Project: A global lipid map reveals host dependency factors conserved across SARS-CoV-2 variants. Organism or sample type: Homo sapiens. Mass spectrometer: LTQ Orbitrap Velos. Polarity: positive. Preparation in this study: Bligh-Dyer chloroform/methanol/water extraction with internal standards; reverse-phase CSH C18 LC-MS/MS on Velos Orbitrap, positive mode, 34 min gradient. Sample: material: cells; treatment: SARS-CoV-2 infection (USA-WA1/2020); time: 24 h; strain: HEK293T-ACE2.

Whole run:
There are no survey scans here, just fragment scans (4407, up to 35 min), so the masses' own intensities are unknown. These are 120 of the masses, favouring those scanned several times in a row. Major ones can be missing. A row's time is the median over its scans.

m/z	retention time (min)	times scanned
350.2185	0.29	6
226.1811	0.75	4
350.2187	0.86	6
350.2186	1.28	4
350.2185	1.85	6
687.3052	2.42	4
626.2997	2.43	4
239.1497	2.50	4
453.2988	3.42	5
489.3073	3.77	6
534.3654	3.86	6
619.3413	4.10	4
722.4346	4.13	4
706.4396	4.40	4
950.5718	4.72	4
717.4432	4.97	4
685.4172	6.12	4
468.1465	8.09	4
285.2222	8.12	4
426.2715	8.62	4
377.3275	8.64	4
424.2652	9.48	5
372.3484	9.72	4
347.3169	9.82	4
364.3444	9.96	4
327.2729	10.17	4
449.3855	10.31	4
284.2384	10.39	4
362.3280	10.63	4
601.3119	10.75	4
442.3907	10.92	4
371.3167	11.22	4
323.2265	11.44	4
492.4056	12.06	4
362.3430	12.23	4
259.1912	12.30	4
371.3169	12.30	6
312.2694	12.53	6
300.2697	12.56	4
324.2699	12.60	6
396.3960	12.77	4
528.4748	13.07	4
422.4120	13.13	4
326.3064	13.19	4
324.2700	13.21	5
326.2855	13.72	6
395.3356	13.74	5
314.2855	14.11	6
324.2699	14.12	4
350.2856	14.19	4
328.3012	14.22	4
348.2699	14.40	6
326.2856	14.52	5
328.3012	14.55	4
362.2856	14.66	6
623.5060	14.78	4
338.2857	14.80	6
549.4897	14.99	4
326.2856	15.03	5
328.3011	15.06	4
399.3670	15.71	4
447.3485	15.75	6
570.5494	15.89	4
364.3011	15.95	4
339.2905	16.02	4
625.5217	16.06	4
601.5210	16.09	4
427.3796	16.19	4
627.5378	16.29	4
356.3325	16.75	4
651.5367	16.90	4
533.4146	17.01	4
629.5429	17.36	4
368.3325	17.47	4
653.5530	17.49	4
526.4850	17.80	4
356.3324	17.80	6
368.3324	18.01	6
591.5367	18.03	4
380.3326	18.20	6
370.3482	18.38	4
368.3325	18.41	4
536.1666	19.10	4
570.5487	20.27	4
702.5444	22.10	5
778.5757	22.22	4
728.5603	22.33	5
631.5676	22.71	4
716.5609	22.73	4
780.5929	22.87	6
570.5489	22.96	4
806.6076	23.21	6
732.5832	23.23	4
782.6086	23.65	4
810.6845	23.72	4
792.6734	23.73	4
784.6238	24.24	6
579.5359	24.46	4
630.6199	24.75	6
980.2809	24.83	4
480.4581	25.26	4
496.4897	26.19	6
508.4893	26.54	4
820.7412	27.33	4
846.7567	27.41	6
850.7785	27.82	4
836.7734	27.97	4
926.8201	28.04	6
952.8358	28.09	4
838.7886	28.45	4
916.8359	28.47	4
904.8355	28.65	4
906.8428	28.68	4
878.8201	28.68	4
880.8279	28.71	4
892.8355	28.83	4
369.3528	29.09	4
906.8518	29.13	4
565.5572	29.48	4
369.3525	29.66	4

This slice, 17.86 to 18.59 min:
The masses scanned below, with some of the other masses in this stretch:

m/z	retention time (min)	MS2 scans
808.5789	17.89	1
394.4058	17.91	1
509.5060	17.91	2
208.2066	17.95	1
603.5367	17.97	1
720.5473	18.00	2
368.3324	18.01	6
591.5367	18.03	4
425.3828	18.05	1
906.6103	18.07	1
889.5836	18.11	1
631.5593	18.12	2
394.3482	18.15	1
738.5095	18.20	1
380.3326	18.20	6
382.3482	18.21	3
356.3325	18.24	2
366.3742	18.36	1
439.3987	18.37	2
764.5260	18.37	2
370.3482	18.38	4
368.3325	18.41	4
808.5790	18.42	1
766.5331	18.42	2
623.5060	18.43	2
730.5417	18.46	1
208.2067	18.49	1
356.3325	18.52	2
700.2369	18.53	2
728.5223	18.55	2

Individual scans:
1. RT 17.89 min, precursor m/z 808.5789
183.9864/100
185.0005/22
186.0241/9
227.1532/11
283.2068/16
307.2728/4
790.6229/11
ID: Best ion formula, uncertain: C46H81NO8P+. What was isolated is the M+2 isotope of that ion.

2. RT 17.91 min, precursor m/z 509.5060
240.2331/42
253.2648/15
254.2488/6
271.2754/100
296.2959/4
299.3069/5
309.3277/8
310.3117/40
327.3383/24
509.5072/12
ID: C32H65N2O2+; most likely C32H64N2O2 as [M+H]+. No structure assigned. Confidence 0.97. Class: Fatty Acyls.
Assigned peaks:
  509.5072 C32H65N2O2+ precursor
  327.3383 C20H43N2O+
  310.3117 C20H40NO+
  309.3277 C20H41N2+
  299.3069 C18H39N2O+
  296.2959 C19H38NO+
  271.2754 C16H35N2O+
  254.2488 C16H32NO+
  253.2648 C16H33N2+
  240.2331 C15H30NO+

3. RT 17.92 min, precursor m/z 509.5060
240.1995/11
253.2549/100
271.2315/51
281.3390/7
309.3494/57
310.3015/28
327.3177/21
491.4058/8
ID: Ion formula C32H65N2O2+; adduct and structure open. A better scan would help confirm this.

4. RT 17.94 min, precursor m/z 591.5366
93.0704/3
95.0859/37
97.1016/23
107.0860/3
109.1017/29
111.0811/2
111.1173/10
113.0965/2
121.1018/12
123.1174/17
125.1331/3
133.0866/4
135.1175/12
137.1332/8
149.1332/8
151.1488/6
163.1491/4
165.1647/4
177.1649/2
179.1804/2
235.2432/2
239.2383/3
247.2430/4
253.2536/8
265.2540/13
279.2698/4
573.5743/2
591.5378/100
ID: Ion formula C38H71O4+; adduct and structure open. Confidence 1.00. Class: Glycerolipids.
Assigned peaks:
  591.5378 C38H71O4+ precursor
  279.2698 C19H35O+
  265.2540 C18H33O+
  253.2536 C17H33O+
  247.2430 C18H31+
  239.2383 C16H31O+
  235.2432 C17H31+
  179.1804 C13H23+
  177.1649 C13H21+
  165.1647 C12H21+
  163.1491 C12H19+
  151.1488 C11H19+
  149.1332 C11H17+
  137.1332 C10H17+
  135.1175 C10H15+
  125.1331 C9H17+
  123.1174 C9H15+
  121.1018 C9H13+
  113.0965 C7H13O+
  111.1173 C8H15+
  111.0811 C7H11O+
  109.1017 C8H13+
  107.0860 C8H11+
  97.1016 C7H13+
  95.0859 C7H11+
  93.0704 C7H9+

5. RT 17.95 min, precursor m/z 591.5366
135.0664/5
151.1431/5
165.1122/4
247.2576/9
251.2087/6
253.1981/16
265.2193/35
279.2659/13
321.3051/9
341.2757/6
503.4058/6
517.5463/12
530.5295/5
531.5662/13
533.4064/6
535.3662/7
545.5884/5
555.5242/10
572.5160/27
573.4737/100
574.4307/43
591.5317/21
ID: Best ion formula, uncertain: C38H71O4+. A better scan would help confirm this. Much of the strong signal is not assigned to this ion.

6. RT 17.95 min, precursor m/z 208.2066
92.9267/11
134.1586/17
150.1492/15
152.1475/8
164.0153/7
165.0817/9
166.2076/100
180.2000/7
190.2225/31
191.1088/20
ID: Best ion formula, uncertain: C14H26N+. A better scan would help confirm this. Much of the strong signal is not assigned to this ion.

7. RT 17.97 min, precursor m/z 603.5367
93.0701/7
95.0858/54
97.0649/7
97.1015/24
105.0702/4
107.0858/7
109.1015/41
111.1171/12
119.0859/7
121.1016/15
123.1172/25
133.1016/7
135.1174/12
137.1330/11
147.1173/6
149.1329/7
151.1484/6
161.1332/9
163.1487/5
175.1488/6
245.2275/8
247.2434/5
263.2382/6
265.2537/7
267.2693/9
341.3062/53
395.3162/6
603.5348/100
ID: C39H71O4+; most likely C39H72O5 as [M+H-H2O]+. No structure assigned. Confidence 0.90. Class: Glycerolipids.
Assigned peaks:
  603.5348 C39H71O4+ precursor
  395.3162 C24H43O4+
  341.3062 C21H41O3+
  267.2693 C18H35O+
  265.2537 C18H33O+
  263.2382 C18H31O+
  247.2434 C18H31+
  245.2275 C18H29+
  175.1488 C13H19+
  163.1487 C12H19+
  161.1332 C12H17+
  151.1484 C11H19+
  149.1329 C11H17+
  147.1173 C11H15+
  137.1330 C10H17+
  135.1174 C10H15+
  133.1016 C10H13+
  123.1172 C9H15+
  121.1016 C9H13+
  119.0859 C9H11+
  111.1171 C8H15+
  109.1015 C8H13+
  107.0858 C8H11+
  105.0702 C8H9+
  97.1015 C7H13+
  97.0649 C6H9O+
  95.0858 C7H11+
  93.0701 C7H9+

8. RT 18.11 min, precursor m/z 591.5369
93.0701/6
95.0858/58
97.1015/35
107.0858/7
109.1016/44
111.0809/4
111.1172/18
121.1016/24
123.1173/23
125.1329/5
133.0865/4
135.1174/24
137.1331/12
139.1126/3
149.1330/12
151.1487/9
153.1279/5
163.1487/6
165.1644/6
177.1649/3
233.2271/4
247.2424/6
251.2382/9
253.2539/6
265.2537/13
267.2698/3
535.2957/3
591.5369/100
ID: Ion formula C38H71O4+; adduct and structure open. Confidence 1.00. Class: Glycerolipids.
Assigned peaks:
  591.5369 C38H71O4+ precursor
  267.2698 C18H35O+
  265.2537 C18H33O+
  253.2539 C17H33O+
  251.2382 C17H31O+
  247.2424 C18H31+
  233.2271 C17H29+
  177.1649 C13H21+
  165.1644 C12H21+
  163.1487 C12H19+
  153.1279 C10H17O+
  151.1487 C11H19+
  149.1330 C11H17+
  139.1126 C9H15O+
  137.1331 C10H17+
  135.1174 C10H15+
  125.1329 C9H17+
  123.1173 C9H15+
  121.1016 C9H13+
  111.1172 C8H15+
  111.0809 C7H11O+
  109.1016 C8H13+
  107.0858 C8H11+
  97.1015 C7H13+
  95.0858 C7H11+
  93.0701 C7H9+

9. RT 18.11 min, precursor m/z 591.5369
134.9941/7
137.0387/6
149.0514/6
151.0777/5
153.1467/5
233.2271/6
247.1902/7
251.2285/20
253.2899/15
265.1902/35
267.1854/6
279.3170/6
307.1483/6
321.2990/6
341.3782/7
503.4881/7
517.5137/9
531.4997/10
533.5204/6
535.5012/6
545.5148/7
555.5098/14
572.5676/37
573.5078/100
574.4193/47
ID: Ion formula C38H71O4+; adduct and structure open. A better scan would help confirm this. Much of the strong signal is not assigned to this ion.

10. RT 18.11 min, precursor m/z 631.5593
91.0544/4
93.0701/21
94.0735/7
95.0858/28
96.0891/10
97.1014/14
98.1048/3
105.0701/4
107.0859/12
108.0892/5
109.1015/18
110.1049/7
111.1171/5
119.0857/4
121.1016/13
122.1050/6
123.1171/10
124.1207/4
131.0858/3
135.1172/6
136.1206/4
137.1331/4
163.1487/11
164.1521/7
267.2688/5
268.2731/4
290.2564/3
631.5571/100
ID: Low-mass fragments fit 163.1487 C12H19+, 137.1331 C10H17+, 135.1172 C10H15+, 131.0858 C10H11+, 123.1171 C9H15+, 121.1016 C9H13+, 119.0857 C9H11+, 111.1171 C8H15+, 109.1015 C8H13+, 107.0859 C8H11+, 105.0701 C8H9+, 97.1014 C7H13+, 95.0858 C7H11+, 93.0701 C7H9+, 91.0544 C7H7+. Formula: undetermined. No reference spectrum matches.

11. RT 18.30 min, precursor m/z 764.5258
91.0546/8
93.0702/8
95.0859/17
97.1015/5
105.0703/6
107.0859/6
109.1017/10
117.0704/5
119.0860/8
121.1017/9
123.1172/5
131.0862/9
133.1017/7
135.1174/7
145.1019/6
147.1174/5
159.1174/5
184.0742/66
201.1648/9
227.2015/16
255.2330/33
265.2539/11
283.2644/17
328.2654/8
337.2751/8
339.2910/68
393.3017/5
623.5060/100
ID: Best ion formula, uncertain: C43H75NO8P+. Confidence 0.89. Class: Glycerophospholipids. A better scan would help confirm this.
Assigned peaks:
  623.5060 C41H67O4+
  393.3017 C24H41O4+
  339.2910 C21H39O3+
  337.2751 C21H37O3+
  328.2654 C22H34NO+
  283.2644 C18H35O2+
  265.2539 C18H33O+
  255.2330 C16H31O2+
  227.2015 C14H27O2+
  201.1648 C15H21+
  184.0742 C5H15NO4P+
  159.1174 C12H15+
  147.1174 C11H15+
  145.1019 C11H13+
  135.1174 C10H15+
  133.1017 C10H13+
  131.0862 C10H11+
  123.1172 C9H15+
  121.1017 C9H13+
  119.0860 C9H11+
  117.0704 C9H9+
  109.1017 C8H13+
  107.0859 C8H11+
  105.0703 C8H9+
  97.1015 C7H13+
  95.0859 C7H11+
  93.0702 C7H9+
  91.0546 C7H7+

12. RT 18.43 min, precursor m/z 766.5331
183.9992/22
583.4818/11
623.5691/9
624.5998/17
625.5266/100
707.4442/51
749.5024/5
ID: Best ion formula, uncertain: C43H75NO8P+. What was isolated is the M+2 isotope of that ion.

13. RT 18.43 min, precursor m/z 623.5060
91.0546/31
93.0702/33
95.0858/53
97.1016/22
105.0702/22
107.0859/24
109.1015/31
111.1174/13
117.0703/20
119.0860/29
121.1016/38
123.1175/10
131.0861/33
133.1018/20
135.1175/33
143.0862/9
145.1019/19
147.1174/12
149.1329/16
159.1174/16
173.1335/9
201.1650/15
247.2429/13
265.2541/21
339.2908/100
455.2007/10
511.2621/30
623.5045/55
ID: Ion formula C41H67O4+; adduct and structure open. Confidence 0.96. Class: Glycerolipids.
Assigned peaks:
  623.5045 C41H67O4+ precursor
  339.2908 C21H39O3+
  265.2541 C18H33O+
  247.2429 C18H31+
  201.1650 C15H21+
  173.1335 C13H17+
  159.1174 C12H15+
  149.1329 C11H17+
  147.1174 C11H15+
  145.1019 C11H13+
  143.0862 C11H11+
  135.1175 C10H15+
  133.1018 C10H13+
  131.0861 C10H11+
  123.1175 C9H15+
  121.1016 C9H13+
  119.0860 C9H11+
  117.0703 C9H9+
  111.1174 C8H15+
  109.1015 C8H13+
  107.0859 C8H11+
  105.0702 C8H9+
  97.1016 C7H13+
  95.0858 C7H11+
  93.0702 C7H9+
  91.0546 C7H7+

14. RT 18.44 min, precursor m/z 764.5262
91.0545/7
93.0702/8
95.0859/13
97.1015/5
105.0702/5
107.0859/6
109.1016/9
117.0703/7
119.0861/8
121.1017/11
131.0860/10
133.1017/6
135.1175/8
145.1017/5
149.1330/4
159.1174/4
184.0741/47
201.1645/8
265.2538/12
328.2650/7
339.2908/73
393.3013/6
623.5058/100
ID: Ion formula C43H75NO8P+; adduct and structure open. Confidence 0.99. Class: Glycerophospholipids.
Assigned peaks:
  623.5058 C41H67O4+
  393.3013 C24H41O4+
  339.2908 C21H39O3+
  328.2650 C22H34NO+
  265.2538 C18H33O+
  201.1645 C15H21+
  184.0741 C5H15NO4P+
  159.1174 C12H15+
  149.1330 C11H17+
  145.1017 C11H13+
  135.1175 C10H15+
  133.1017 C10H13+
  131.0860 C10H11+
  121.1017 C9H13+
  119.0861 C9H11+
  117.0703 C9H9+
  109.1016 C8H13+
  107.0859 C8H11+
  105.0702 C8H9+
  97.1015 C7H13+
  95.0859 C7H11+
  93.0702 C7H9+
  91.0545 C7H7+

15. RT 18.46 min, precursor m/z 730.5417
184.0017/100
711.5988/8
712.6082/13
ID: Formula candidates: C40H77NO8P+ 0.19. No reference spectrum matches.

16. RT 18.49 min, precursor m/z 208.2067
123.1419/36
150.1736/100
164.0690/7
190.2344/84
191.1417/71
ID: Best ion formula, uncertain: C14H26N+. Much of the strong signal is not assigned to this ion.

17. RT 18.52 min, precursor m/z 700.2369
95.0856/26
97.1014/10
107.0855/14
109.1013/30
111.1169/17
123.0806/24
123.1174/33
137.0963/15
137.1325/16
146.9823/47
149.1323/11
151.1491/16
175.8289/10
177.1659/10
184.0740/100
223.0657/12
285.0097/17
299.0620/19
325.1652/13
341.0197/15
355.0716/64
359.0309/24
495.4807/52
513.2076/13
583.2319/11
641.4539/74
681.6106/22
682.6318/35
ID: Likely siloxane background ion. A better scan would help confirm this. Confidence 0.93.

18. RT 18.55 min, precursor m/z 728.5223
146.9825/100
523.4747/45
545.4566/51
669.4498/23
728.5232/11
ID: C38H76NNaO8P+; most likely C38H76NO8P as [M+Na]+. No structure assigned. Confidence 0.90. Class: Glycerophospholipids.
Assigned peaks:
  728.5232 C38H76NNaO8P+ precursor
  669.4498 C35H67NaO8P+ (C3H9N lost)
  523.4747 C33H63O4+
  146.9825 C2H5NaO4P+

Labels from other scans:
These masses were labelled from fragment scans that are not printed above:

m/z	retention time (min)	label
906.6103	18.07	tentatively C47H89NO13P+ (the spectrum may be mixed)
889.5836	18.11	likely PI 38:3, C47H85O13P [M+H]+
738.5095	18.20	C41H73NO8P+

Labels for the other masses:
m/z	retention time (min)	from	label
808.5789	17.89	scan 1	perhaps an isotope peak of C46H81NO8P+
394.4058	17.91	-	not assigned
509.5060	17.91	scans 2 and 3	probably C32H64N2O2 [M+H]+
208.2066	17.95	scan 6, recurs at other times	tentatively C14H26N+ (the spectrum may be mixed) (perhaps background, or a peak's tail)
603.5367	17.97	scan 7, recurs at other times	probably C39H72O5 [M+H-H2O]+ (perhaps background, or a peak's tail)
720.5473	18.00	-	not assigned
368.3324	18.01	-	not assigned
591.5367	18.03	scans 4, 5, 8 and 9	C38H71O4+
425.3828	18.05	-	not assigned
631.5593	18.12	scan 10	not assigned
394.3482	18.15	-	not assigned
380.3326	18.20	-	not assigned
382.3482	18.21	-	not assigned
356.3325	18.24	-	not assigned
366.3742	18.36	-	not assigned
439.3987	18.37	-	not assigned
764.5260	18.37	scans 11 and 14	tentatively C43H75NO8P+
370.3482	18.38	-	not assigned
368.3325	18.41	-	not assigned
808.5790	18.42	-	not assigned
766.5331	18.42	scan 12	perhaps an isotope peak of C43H75NO8P+
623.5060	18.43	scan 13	C41H67O4+
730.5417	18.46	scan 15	not assigned
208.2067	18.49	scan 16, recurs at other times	tentatively C14H26N+ (the spectrum may be mixed) (perhaps background, or a peak's tail)
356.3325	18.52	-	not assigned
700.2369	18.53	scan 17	probably a siloxane background ion
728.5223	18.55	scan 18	probably C38H76NO8P [M+Na]+